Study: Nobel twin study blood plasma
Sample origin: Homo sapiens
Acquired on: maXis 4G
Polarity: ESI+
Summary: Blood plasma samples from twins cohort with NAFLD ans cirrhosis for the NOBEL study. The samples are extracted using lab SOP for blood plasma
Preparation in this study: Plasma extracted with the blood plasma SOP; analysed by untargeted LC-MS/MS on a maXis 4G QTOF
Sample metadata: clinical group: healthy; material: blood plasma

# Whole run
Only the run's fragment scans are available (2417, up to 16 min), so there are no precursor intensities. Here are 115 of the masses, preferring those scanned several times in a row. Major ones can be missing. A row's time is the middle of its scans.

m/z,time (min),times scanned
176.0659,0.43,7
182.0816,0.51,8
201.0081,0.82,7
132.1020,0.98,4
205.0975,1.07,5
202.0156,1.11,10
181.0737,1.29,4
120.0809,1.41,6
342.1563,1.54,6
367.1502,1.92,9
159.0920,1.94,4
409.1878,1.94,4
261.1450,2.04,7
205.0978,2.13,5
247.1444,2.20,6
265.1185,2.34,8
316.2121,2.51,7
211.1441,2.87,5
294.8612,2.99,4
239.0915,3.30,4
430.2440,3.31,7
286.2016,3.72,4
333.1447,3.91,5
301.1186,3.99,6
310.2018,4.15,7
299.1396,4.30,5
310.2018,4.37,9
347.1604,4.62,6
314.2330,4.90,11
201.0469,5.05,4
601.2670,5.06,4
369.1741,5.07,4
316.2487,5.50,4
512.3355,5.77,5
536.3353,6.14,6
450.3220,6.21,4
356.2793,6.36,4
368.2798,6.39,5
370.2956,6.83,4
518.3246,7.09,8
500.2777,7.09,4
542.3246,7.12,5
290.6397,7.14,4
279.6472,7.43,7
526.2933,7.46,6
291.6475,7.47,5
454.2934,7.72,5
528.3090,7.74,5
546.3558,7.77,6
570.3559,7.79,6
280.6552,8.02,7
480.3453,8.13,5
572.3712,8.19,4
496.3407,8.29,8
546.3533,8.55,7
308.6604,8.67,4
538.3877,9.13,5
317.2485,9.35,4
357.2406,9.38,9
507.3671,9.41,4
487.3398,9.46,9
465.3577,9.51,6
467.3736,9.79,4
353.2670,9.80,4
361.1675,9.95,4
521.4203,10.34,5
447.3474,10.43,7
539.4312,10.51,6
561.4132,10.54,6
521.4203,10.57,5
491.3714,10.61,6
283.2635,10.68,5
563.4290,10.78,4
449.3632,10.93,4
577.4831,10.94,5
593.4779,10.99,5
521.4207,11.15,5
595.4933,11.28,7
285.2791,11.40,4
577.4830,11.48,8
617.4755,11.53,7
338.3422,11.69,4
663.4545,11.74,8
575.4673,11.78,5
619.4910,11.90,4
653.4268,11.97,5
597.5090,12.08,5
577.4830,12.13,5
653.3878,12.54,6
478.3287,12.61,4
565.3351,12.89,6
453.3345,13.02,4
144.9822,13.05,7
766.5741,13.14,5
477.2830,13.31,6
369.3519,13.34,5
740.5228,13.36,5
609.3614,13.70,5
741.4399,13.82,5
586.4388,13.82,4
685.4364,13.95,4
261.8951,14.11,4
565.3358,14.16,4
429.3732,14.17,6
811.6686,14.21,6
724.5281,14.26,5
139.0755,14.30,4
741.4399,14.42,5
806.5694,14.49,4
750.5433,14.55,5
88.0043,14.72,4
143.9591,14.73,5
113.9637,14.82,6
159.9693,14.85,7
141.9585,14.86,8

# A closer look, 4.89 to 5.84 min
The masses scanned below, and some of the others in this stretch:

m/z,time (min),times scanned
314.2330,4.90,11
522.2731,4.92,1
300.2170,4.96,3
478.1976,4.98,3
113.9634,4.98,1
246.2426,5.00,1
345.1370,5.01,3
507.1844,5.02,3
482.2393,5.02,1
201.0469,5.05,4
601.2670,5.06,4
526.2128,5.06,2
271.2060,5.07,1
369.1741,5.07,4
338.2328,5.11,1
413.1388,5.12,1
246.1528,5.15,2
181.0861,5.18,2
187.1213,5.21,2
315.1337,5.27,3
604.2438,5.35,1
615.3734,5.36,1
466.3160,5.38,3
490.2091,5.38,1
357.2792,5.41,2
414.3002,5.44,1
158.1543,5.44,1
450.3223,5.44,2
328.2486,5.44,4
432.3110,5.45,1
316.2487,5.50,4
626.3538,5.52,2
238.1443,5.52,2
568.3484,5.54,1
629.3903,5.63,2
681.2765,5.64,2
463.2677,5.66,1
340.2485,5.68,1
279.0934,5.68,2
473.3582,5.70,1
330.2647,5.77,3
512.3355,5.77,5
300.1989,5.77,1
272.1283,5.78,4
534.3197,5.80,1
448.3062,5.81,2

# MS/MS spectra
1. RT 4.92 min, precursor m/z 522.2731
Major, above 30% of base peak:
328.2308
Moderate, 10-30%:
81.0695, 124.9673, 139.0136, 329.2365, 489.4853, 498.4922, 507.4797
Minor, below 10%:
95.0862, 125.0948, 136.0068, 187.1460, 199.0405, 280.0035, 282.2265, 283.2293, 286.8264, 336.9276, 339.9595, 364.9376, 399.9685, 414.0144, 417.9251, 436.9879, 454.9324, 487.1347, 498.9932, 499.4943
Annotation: Small ions: 139.0136 C5H3N2O3+, 81.0695 C6H9+. No formula scored well. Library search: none.

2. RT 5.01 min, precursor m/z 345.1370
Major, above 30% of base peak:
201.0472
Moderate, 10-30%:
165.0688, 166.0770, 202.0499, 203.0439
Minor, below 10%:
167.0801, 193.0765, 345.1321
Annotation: Tentatively De(carboxymethoxy) cetirizine acetic acid, O=C(O)CN1CCN(C(c2ccccc2)c2ccc(Cl)cc2)CC1 or a related isomer (C19H21ClN2O2, [M+H]+). Likely class: Benzene and substituted derivatives.
Ranked candidates for C19H21ClN2O2 [M+H]+: 46% De(carboxymethoxy) cetirizine acetic acid, O=C(O)CN1CCN(C(c2ccccc2)c2ccc(Cl)cc2)CC1; 54% other

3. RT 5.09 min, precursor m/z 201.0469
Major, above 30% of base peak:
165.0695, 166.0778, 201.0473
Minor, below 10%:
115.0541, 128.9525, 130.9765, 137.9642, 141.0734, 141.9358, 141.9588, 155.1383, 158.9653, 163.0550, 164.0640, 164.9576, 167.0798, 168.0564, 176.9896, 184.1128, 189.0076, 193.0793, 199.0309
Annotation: Precursor loses HCl to 165.0695. Tentative composition C13H10Cl+. Likely class: Benzene and substituted derivatives. This scan alone may not settle the call.
Ranked candidates: 26% 4-Chlorobenzhydrol, OC(c1ccccc1)c1ccc(Cl)cc1 as [M+H-H2O]+; 6% 8-chloro-2H-fluorene, Clc1cccc2c1=CC1=CCC=CC=21 as [M+H]+; 68% other

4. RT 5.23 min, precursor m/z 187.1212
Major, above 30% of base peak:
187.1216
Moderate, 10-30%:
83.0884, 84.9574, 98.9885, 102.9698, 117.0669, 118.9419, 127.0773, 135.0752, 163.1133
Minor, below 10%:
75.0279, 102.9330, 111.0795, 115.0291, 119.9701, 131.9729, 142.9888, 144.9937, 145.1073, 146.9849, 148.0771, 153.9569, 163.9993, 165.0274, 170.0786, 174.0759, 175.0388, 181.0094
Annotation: Tentative composition C10H16N2Na+. This ion alone may not settle the call. Much of the strong signal is not assigned to this ion.

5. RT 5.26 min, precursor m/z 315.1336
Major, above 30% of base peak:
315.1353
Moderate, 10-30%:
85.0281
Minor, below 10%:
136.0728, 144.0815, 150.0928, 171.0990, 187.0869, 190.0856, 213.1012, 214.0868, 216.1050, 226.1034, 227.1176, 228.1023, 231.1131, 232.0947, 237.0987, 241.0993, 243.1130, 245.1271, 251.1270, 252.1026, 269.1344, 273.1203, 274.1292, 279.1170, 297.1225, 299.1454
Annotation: Precursor loses H2O to 297.1225. Tentative composition C17H19N2O4+.

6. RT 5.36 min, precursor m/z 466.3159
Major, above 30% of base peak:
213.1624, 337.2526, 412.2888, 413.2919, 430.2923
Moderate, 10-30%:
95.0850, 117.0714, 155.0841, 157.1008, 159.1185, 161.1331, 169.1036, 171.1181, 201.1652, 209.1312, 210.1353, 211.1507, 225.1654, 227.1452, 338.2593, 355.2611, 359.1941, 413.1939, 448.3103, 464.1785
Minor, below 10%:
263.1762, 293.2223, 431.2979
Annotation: Composition C26H44NO6+; not identified further. This scan alone may not settle the call.

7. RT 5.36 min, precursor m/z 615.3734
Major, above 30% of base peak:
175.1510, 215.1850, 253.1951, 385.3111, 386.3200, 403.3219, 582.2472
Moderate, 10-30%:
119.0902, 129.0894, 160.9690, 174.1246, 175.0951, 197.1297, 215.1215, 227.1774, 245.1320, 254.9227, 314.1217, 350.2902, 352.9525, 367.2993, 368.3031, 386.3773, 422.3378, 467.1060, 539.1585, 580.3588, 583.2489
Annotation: C32H55O11+; most likely C32H54O11 as [M+H]+. No structure assigned.

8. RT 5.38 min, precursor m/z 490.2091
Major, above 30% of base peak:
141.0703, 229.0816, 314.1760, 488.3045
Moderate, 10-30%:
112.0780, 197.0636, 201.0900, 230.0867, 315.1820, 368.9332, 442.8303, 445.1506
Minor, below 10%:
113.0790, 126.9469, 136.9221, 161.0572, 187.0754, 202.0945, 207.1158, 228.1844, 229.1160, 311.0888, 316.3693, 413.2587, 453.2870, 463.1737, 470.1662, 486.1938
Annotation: Precursor loses C2H7N to 445.1506, C6H8O6 to 314.1760. Tentative composition C25H32NO9+. This scan alone may not settle the call. Much of the strong signal is not assigned to this ion.

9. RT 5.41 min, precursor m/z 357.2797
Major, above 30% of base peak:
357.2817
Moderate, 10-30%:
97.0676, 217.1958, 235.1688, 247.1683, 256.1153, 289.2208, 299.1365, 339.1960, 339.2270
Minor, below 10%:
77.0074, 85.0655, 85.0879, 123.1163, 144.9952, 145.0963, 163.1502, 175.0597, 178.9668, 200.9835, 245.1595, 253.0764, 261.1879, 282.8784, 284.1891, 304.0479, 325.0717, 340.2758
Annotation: Small ions: 123.1163 C9H15+. No formula scored well. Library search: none.

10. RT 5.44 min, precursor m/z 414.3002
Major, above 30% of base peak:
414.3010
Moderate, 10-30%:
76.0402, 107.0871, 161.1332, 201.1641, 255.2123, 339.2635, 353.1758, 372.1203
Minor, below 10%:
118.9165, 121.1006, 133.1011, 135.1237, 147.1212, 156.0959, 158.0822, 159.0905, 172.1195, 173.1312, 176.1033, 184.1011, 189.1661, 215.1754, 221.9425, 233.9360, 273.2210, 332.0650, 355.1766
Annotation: Tentative composition C26H40NO3+. May be an in-source fragment.

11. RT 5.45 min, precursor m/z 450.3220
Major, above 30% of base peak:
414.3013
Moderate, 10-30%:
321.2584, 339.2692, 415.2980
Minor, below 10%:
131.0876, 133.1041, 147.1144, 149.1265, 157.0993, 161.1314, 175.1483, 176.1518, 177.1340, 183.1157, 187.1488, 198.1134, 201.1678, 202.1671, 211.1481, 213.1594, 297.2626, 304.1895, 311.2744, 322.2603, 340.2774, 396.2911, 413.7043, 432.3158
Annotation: Precursor loses 2 H2O to 414.3013. Peaks explained: 414.3013 C26H40NO3+, 321.2584 C24H33+. Tentatively glycodeoxycholic acid, CC(CCC(=O)NCC(=O)O)C1CCC2C3CCC4CC(O)CCC4(C)C3CC(O)C12C (C26H43NO5, [M+H]+).
Ranked candidates for C26H43NO5 [M+H]+: 58% glycodeoxycholic acid, CC(CCC(=O)NCC(=O)O)C1CCC2C3CCC4CC(O)CCC4(C)C3CC(O)C12C; 42% other

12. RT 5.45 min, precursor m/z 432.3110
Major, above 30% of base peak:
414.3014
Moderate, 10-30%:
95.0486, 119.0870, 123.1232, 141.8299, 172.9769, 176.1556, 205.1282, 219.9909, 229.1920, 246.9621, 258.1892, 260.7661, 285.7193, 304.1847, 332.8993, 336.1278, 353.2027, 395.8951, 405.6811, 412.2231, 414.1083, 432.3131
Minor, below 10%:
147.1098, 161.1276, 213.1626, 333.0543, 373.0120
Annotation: Composition C26H42NO4+; not identified further. Much of the strong signal is not assigned to this ion.

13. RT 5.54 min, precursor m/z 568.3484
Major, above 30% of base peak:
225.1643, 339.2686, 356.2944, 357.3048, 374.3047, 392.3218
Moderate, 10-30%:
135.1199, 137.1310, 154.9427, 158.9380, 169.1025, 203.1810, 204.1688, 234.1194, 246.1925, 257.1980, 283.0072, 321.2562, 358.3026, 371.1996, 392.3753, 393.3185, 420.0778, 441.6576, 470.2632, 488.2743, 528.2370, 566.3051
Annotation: Assigned ions: 374.3047 C24H40NO2+, 356.2944 C24H38NO+, 339.2686 C24H35O+, 225.1643 C17H21+. Composition C30H50NO9+; not identified further.

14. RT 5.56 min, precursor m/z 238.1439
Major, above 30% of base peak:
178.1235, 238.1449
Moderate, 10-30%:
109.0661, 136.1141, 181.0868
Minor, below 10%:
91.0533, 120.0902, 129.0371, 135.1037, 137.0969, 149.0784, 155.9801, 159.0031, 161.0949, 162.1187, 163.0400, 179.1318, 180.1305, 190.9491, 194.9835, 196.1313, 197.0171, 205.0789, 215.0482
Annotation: Precursor loses C2H4O2 to 178.1235. C13H20NO3+; most likely C13H19NO3 as [M+H]+. No structure assigned. This scan alone may not settle the call.

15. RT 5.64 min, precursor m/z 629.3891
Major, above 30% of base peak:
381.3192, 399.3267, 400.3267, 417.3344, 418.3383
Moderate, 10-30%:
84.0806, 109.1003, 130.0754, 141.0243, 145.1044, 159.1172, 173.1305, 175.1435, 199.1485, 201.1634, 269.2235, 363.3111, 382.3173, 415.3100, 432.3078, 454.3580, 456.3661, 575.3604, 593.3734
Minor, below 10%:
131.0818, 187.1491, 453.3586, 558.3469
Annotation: Small ions: 159.1172 C12H15+, 131.0818 C5H11N2O2+, 84.0806 C5H10N+. No formula scored well. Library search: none.

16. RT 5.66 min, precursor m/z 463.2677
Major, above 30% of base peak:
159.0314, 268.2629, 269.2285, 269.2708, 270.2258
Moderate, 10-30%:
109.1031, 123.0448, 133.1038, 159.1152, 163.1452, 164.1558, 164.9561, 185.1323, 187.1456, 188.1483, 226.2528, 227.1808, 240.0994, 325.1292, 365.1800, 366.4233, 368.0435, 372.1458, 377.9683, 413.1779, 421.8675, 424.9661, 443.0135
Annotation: Composition C26H39O7+; not identified further. This scan alone may not settle the call. Much of the strong signal is not assigned to this ion.

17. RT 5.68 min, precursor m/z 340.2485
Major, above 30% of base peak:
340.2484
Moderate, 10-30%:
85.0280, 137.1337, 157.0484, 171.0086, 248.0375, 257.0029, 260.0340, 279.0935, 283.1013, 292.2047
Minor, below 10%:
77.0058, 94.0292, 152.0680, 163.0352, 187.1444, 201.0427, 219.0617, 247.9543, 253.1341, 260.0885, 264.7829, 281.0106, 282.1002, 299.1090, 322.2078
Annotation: Composition C19H34NO4+; not identified further.

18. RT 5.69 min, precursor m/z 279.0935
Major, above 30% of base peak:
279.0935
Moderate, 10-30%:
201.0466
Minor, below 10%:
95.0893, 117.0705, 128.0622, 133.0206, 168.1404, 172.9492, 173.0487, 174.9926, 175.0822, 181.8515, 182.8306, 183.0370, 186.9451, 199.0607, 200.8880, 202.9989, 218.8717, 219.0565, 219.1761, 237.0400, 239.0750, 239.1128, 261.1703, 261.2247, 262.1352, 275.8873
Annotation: Precursor loses C6H6 to 201.0466. Tentatively Triphenylphosphine oxide, O=P(c1ccccc1)(c1ccccc1)c1ccccc1 (C18H15OP, [M+H]+). Likely class: Benzene and substituted derivatives.
Ranked candidates for C18H15OP [M+H]+: 58% Triphenylphosphine oxide, O=P(c1ccccc1)(c1ccccc1)c1ccccc1; 42% other

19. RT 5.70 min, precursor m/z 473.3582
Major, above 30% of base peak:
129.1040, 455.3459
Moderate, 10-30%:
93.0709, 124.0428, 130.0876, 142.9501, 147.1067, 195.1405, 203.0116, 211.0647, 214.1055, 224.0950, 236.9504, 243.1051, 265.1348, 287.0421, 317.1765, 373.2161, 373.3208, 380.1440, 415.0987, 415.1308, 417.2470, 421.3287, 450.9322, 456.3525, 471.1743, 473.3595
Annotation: Precursor loses H2O to 455.3459. No formula scored well. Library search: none.

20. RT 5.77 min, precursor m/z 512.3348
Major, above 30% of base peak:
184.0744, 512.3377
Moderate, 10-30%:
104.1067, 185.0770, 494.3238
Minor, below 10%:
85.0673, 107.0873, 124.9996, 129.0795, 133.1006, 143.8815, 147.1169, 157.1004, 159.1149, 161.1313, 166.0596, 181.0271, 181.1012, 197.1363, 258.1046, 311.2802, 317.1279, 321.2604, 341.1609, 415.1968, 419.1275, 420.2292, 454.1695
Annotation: Precursor loses H2O to 494.3238. Small ions: 104.1067 C5H14NO+. No formula scored well. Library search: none.

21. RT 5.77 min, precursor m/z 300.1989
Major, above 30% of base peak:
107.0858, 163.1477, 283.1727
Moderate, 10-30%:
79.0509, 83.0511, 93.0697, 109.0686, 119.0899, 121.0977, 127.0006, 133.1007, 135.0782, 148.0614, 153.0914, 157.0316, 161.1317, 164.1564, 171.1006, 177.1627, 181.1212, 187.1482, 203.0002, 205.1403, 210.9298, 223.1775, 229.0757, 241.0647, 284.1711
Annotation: Precursor loses NH3 to 283.1727. Peaks explained: 283.1727 C16H27O2S+, 163.1477 C12H19+, 107.0858 C8H11+. Tentative composition C16H30NO2S+.

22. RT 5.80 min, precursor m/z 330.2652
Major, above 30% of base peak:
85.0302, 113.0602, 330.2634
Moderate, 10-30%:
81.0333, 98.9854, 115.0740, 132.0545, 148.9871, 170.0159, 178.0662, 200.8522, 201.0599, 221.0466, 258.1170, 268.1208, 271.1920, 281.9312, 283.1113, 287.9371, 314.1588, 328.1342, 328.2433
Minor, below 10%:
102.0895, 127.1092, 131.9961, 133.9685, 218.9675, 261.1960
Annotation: Precursor loses C3H9N to 271.1920. Composition C18H36NO4+; not identified further. This scan alone may not settle the call. Much of the strong signal is not assigned to this ion.

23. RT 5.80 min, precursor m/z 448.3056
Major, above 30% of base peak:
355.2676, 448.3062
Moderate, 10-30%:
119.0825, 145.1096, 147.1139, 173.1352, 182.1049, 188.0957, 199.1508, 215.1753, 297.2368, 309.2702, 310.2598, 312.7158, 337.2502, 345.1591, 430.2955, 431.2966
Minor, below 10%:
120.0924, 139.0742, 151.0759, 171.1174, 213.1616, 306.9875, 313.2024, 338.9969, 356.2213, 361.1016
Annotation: Precursor loses H2O to 430.2955. Tentative composition C26H42NO5+. Much of the strong signal is not assigned to this ion.

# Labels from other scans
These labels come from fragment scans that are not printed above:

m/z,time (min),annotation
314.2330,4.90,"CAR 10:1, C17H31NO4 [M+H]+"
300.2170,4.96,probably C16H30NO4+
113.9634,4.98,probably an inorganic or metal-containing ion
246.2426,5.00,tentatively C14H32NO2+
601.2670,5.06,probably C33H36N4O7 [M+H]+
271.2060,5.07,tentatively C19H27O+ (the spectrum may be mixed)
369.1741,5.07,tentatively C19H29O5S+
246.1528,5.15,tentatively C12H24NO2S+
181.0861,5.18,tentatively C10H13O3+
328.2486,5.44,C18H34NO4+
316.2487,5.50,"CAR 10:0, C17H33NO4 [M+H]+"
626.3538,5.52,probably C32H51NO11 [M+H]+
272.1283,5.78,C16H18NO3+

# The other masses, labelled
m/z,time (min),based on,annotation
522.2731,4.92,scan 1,unlabelled
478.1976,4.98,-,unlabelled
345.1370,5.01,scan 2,"tentatively De(carboxymethoxy) cetirizine acetic acid or an isomer, C19H21ClN2O2 [M+H]+"
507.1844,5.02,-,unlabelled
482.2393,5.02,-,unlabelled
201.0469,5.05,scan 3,tentatively C13H10Cl+
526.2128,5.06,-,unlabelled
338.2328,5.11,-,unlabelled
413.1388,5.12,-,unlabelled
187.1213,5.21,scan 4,tentatively C10H16N2Na+ (the spectrum may be mixed)
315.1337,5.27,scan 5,tentatively C17H19N2O4+
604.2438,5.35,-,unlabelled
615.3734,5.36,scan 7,probably C32H54O11 [M+H]+
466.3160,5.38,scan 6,probably C26H44NO6+
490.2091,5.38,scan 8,tentatively C25H32NO9+ (the spectrum may be mixed)
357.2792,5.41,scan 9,unlabelled
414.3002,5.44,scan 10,tentatively C26H40NO3+
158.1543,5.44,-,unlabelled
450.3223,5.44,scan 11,"tentatively glycodeoxycholic acid, C26H43NO5 [M+H]+"
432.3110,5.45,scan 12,probably C26H42NO4+ (the spectrum may be mixed)
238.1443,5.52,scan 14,probably C13H19NO3 [M+H]+
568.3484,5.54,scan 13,probably C30H50NO9+
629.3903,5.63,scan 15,unlabelled
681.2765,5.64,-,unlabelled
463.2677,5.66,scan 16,probably C26H39O7+ (the spectrum may be mixed)
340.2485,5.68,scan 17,probably C19H34NO4+
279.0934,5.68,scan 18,"tentatively Triphenylphosphine oxide, C18H15OP [M+H]+, usually a lab contaminant"
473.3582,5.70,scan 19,unlabelled
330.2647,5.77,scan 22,probably C18H36NO4+ (the spectrum may be mixed)
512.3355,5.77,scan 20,unlabelled
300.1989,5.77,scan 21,tentatively C16H30NO2S+
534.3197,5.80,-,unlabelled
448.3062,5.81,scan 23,tentatively C26H42NO5+ (the spectrum may be mixed)